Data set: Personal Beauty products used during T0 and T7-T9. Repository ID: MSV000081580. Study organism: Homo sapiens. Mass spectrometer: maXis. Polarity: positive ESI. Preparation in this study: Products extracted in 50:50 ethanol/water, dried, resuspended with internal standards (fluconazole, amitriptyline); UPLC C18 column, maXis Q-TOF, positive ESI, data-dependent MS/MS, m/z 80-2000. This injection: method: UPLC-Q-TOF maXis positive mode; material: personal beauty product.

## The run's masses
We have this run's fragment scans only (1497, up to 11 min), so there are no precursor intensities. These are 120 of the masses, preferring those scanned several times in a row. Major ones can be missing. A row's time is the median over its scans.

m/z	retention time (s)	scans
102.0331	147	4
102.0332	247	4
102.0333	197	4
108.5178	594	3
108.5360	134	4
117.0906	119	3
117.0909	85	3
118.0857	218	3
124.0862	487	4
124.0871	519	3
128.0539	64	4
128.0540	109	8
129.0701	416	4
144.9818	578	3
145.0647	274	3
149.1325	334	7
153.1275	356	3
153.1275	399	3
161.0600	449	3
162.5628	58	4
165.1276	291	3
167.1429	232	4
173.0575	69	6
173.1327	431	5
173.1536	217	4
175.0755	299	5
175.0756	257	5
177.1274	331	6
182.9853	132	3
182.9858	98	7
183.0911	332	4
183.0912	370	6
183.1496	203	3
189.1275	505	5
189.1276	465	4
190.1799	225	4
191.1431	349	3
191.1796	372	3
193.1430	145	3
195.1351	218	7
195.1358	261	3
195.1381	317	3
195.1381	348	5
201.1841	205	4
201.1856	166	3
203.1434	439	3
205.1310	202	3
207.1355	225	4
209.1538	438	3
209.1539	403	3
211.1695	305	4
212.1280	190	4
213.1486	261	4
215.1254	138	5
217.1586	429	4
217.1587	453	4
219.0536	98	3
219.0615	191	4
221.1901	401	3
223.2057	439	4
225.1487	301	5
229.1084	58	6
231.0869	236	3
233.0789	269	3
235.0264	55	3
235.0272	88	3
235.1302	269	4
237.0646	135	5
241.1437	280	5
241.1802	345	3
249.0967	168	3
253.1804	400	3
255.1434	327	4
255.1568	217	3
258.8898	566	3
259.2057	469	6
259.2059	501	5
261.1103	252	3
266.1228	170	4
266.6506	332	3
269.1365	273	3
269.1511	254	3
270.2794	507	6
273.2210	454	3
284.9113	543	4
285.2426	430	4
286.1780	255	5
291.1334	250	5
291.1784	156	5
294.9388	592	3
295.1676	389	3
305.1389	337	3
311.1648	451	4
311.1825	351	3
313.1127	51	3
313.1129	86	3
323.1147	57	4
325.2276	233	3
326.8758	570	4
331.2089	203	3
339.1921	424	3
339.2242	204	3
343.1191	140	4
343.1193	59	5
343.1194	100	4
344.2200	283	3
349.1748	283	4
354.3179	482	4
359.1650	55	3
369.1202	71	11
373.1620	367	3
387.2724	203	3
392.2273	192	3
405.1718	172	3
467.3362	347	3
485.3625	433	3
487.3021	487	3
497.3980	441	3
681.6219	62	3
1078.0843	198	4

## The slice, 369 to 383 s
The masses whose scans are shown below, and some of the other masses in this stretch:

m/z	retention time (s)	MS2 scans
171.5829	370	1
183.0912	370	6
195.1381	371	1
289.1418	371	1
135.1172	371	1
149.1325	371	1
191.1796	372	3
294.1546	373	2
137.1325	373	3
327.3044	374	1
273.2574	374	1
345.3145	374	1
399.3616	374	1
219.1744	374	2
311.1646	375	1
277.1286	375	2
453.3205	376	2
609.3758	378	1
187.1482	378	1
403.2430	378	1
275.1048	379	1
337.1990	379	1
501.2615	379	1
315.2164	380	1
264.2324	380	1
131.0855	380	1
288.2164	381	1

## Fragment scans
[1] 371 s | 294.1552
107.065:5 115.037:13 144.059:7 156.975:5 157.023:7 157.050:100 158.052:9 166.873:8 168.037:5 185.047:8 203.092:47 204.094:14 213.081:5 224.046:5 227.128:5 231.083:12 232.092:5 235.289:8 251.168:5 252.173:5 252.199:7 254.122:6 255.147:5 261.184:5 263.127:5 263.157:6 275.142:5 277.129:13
Tentatively Triethyl citrate, CCOC(=O)CC(O)(CC(=O)OCC)C(=O)OCC (C12H20O7, [M+NH4]+). (p = 0.56).
Structure candidates for C12H20O7 [M+NH4]+, most likely first: 0.56 Triethyl citrate, CCOC(=O)CC(O)(CC(=O)OCC)C(=O)OCC; 0.03 triethyl 1-hydroxypropane-1,2,3-tricarboxylate, CCOC(=O)CC(C(=O)OCC)C(O)C(=O)OCC; 0.41 none of these
Peak formulas, by exact mass: 115.037 C5H7O3+; 157.050 C7H9O4+; 203.092 C9H15O5+ (loss of C3H9NO2); 254.122 C9H20NO7+ (loss of C3H4); 277.129 C12H21O7+ (loss of NH3)

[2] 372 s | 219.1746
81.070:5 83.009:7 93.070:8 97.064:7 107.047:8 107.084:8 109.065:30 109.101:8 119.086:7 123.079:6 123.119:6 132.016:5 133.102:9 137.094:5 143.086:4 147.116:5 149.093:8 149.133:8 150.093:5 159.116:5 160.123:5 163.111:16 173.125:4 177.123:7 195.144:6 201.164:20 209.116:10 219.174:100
Composition C15H23O+; not identified further. (p = 1.00).
Peak formulas, by exact mass: 81.070 C6H9+; 93.070 C7H9+; 97.064 C6H9O+; 109.065 C7H9O+; 109.101 C8H13+; 119.086 C9H11+; 133.102 C10H13+ (loss of C5H10O); 147.116 C11H15+ (loss of C4H8O); 149.133 C11H17+ (loss of C4H6O); 159.116 C12H15+ (loss of C3H8O); 163.111 C11H15O+ (loss of C4H8); 201.164 C15H21+ (loss of H2O); 219.174 C15H23O+ precursor

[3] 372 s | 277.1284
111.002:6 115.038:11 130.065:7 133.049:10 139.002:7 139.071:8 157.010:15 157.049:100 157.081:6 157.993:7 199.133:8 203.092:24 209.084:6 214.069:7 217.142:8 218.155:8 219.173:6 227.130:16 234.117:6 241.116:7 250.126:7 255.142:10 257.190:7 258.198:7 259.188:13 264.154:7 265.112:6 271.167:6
Tentatively Triethyl citrate, CCOC(=O)CC(O)(CC(=O)OCC)C(=O)OCC (C12H20O7, [M+H]+). (p = 0.62). Class: Carboxylic acids and derivatives.
Structure candidates for C12H20O7 [M+H]+, most likely first: 0.62 Triethyl citrate, CCOC(=O)CC(O)(CC(=O)OCC)C(=O)OCC; 0.03 triethyl 1-hydroxypropane-1,2,3-tricarboxylate, CCOC(=O)CC(C(=O)OCC)C(O)C(=O)OCC; 0.35 none of these
Peak formulas, by exact mass: 115.038 C5H7O3+; 133.049 C5H9O4+; 157.049 C7H9O4+; 199.133 C11H19O3+ (loss of CH2O4); 203.092 C9H15O5+ (loss of C3H6O2)

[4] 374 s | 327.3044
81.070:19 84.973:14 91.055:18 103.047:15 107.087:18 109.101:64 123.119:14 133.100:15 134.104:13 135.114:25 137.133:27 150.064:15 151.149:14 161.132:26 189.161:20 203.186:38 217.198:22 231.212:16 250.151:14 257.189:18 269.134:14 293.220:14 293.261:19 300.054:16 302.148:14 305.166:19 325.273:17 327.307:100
Ion formula probably C24H39+. Some main peaks are unassigned, so the spectrum may be mixed.

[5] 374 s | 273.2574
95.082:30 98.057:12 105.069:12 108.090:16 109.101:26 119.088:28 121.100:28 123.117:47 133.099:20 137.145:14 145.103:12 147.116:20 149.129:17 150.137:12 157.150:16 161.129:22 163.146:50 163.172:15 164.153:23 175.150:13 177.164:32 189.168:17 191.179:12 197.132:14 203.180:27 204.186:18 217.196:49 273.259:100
Composition C20H33+; not identified further.

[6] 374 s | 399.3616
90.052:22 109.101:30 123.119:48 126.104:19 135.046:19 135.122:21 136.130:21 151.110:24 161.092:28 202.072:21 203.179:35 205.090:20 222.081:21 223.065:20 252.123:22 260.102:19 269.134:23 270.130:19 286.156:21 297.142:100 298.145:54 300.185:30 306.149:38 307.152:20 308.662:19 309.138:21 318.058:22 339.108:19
Ion formula probably C23H47N2O3+. This scan alone may not settle the call. Some main peaks are unassigned, so the spectrum may be mixed.

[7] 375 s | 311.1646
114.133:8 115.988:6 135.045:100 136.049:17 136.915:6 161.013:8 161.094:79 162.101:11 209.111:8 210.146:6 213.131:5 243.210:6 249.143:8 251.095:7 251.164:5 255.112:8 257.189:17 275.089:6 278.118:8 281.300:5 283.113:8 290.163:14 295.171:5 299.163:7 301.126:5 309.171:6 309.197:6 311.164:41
Tentatively Avobenzone, COc1ccc(C(=O)CC(=O)c2ccc(C(C)(C)C)cc2)cc1 (C20H22O3, [M+H]+).

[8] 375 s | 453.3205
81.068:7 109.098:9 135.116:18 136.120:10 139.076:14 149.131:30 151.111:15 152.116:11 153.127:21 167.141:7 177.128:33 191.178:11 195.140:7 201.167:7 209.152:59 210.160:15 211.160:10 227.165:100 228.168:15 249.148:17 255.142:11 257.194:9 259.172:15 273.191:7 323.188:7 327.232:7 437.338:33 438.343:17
Ion formula probably C26H45O6+. (p = 0.81).
Peak formulas, by exact mass: 135.116 C10H15+; 139.076 C8H11O2+; 149.131 C11H17+; 151.111 C10H15O+; 153.127 C10H17O+; 177.128 C12H17O+; 191.178 C14H23+; 209.152 C13H21O2+; 227.165 C13H23O3+; 249.148 C15H21O3+; 323.188 C18H27O5+

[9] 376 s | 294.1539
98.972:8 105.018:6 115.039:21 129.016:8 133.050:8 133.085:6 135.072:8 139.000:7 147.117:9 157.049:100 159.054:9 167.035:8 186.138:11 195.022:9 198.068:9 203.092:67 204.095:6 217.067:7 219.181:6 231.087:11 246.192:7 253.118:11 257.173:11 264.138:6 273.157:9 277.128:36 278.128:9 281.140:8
Tentatively Triethyl citrate, CCOC(=O)CC(O)(CC(=O)OCC)C(=O)OCC (C12H20O7, [M+NH4]+). This scan alone may not settle the call. (p = 0.52).
Structure candidates for C12H20O7 [M+NH4]+, most likely first: 0.52 Triethyl citrate, CCOC(=O)CC(O)(CC(=O)OCC)C(=O)OCC; 0.03 triethyl 1-hydroxypropane-1,2,3-tricarboxylate, CCOC(=O)CC(C(=O)OCC)C(O)C(=O)OCC; 0.45 none of these
Peak formulas, by exact mass: 105.018 C3H5O4+; 115.039 C5H7O3+; 133.050 C5H9O4+; 133.085 C6H13O3+; 147.117 C11H15+; 157.049 C7H9O4+; 203.092 C9H15O5+ (loss of C3H9NO2); 231.087 C10H15O6+; 277.128 C12H21O7+ (loss of NH3)

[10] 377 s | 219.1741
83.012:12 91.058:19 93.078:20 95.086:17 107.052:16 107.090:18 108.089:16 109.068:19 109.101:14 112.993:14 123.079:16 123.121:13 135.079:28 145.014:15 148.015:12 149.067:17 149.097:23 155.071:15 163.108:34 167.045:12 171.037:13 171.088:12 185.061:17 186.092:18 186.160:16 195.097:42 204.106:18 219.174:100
Ion formula probably C15H23O+. Some main peaks are unassigned, so the spectrum may be mixed.

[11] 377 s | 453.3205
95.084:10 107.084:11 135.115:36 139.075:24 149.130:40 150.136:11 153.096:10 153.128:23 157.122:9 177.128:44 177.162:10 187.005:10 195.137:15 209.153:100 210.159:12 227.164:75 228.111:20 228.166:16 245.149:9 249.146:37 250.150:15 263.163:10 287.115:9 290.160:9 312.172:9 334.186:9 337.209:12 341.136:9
Ion formula probably C26H45O6+. (p = 0.81).
Peak formulas, by exact mass: 107.084 C8H11+; 135.115 C10H15+; 139.075 C8H11O2+; 153.128 C10H17O+; 157.122 C9H17O2+; 177.128 C12H17O+; 177.162 C13H21+; 195.137 C12H19O2+; 209.153 C13H21O2+; 227.164 C13H23O3+; 249.146 C15H21O3+; 263.163 C16H23O3+

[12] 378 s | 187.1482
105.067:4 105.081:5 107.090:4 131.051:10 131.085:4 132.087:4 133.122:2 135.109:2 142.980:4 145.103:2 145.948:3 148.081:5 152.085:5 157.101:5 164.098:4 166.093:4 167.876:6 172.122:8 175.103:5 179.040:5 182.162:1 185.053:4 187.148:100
Ion formula probably C14H19+. The call may need more than this one scan.

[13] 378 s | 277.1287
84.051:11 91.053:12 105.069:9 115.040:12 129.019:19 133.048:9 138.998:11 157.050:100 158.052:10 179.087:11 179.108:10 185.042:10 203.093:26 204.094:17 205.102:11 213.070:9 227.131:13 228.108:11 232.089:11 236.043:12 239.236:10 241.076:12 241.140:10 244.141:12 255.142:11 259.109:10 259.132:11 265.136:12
Tentatively Triethyl citrate, CCOC(=O)CC(O)(CC(=O)OCC)C(=O)OCC (C12H20O7, [M+H]+).

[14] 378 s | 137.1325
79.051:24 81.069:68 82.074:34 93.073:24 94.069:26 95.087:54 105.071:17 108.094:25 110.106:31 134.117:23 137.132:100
Composition C10H17+; not identified further.

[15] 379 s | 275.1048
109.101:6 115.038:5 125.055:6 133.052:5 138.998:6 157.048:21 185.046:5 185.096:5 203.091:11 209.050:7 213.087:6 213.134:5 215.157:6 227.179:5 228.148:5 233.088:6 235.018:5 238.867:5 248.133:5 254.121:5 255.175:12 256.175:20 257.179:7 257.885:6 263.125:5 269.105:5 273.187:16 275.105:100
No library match. No formula scored well.

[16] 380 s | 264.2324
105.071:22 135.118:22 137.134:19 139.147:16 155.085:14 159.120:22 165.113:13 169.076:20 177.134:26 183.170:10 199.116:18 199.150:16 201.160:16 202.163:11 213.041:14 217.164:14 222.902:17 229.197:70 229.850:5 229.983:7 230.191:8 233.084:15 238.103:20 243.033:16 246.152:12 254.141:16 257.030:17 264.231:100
Ion formula probably C17H30NO+.

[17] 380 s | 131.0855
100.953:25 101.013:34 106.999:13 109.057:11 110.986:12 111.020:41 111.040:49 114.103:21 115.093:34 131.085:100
Ion formula probably C10H11+. This scan alone may not settle the call. Some main peaks are unassigned, so the spectrum may be mixed.

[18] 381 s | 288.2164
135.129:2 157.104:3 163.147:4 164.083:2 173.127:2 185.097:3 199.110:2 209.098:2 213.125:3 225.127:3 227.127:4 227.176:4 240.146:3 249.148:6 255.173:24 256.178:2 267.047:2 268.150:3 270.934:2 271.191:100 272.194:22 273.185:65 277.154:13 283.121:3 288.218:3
Ion formula probably C15H30NO4+. Some main peaks are unassigned, so the spectrum may be mixed.

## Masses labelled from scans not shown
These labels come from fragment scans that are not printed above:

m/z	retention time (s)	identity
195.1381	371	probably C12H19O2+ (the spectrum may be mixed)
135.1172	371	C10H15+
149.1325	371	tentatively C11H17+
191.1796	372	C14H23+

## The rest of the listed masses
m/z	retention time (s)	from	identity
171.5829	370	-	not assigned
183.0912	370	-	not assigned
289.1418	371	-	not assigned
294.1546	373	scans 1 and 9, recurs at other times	tentatively Triethyl citrate, C12H20O7 [M+NH4]+, usually a lab contaminant (perhaps background, or a peak's tail)
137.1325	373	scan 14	probably C10H17+
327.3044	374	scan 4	tentatively C24H39+ (the spectrum may be mixed)
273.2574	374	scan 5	probably C20H33+
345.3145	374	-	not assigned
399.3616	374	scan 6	tentatively C23H47N2O3+ (the spectrum may be mixed)
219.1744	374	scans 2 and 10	C15H23O+
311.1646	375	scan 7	tentatively Avobenzone, C20H22O3 [M+H]+
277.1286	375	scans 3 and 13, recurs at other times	tentatively Triethyl citrate, C12H20O7 [M+H]+, usually a lab contaminant (perhaps background, or a peak's tail)
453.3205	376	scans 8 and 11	tentatively C26H45O6+
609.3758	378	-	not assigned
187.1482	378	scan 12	tentatively C14H19+
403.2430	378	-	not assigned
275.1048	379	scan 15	not assigned
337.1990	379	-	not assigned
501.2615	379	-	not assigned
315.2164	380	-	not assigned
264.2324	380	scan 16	tentatively C17H30NO+
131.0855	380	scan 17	tentatively C10H11+ (the spectrum may be mixed)
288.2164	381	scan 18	tentatively C15H30NO4+ (the spectrum may be mixed)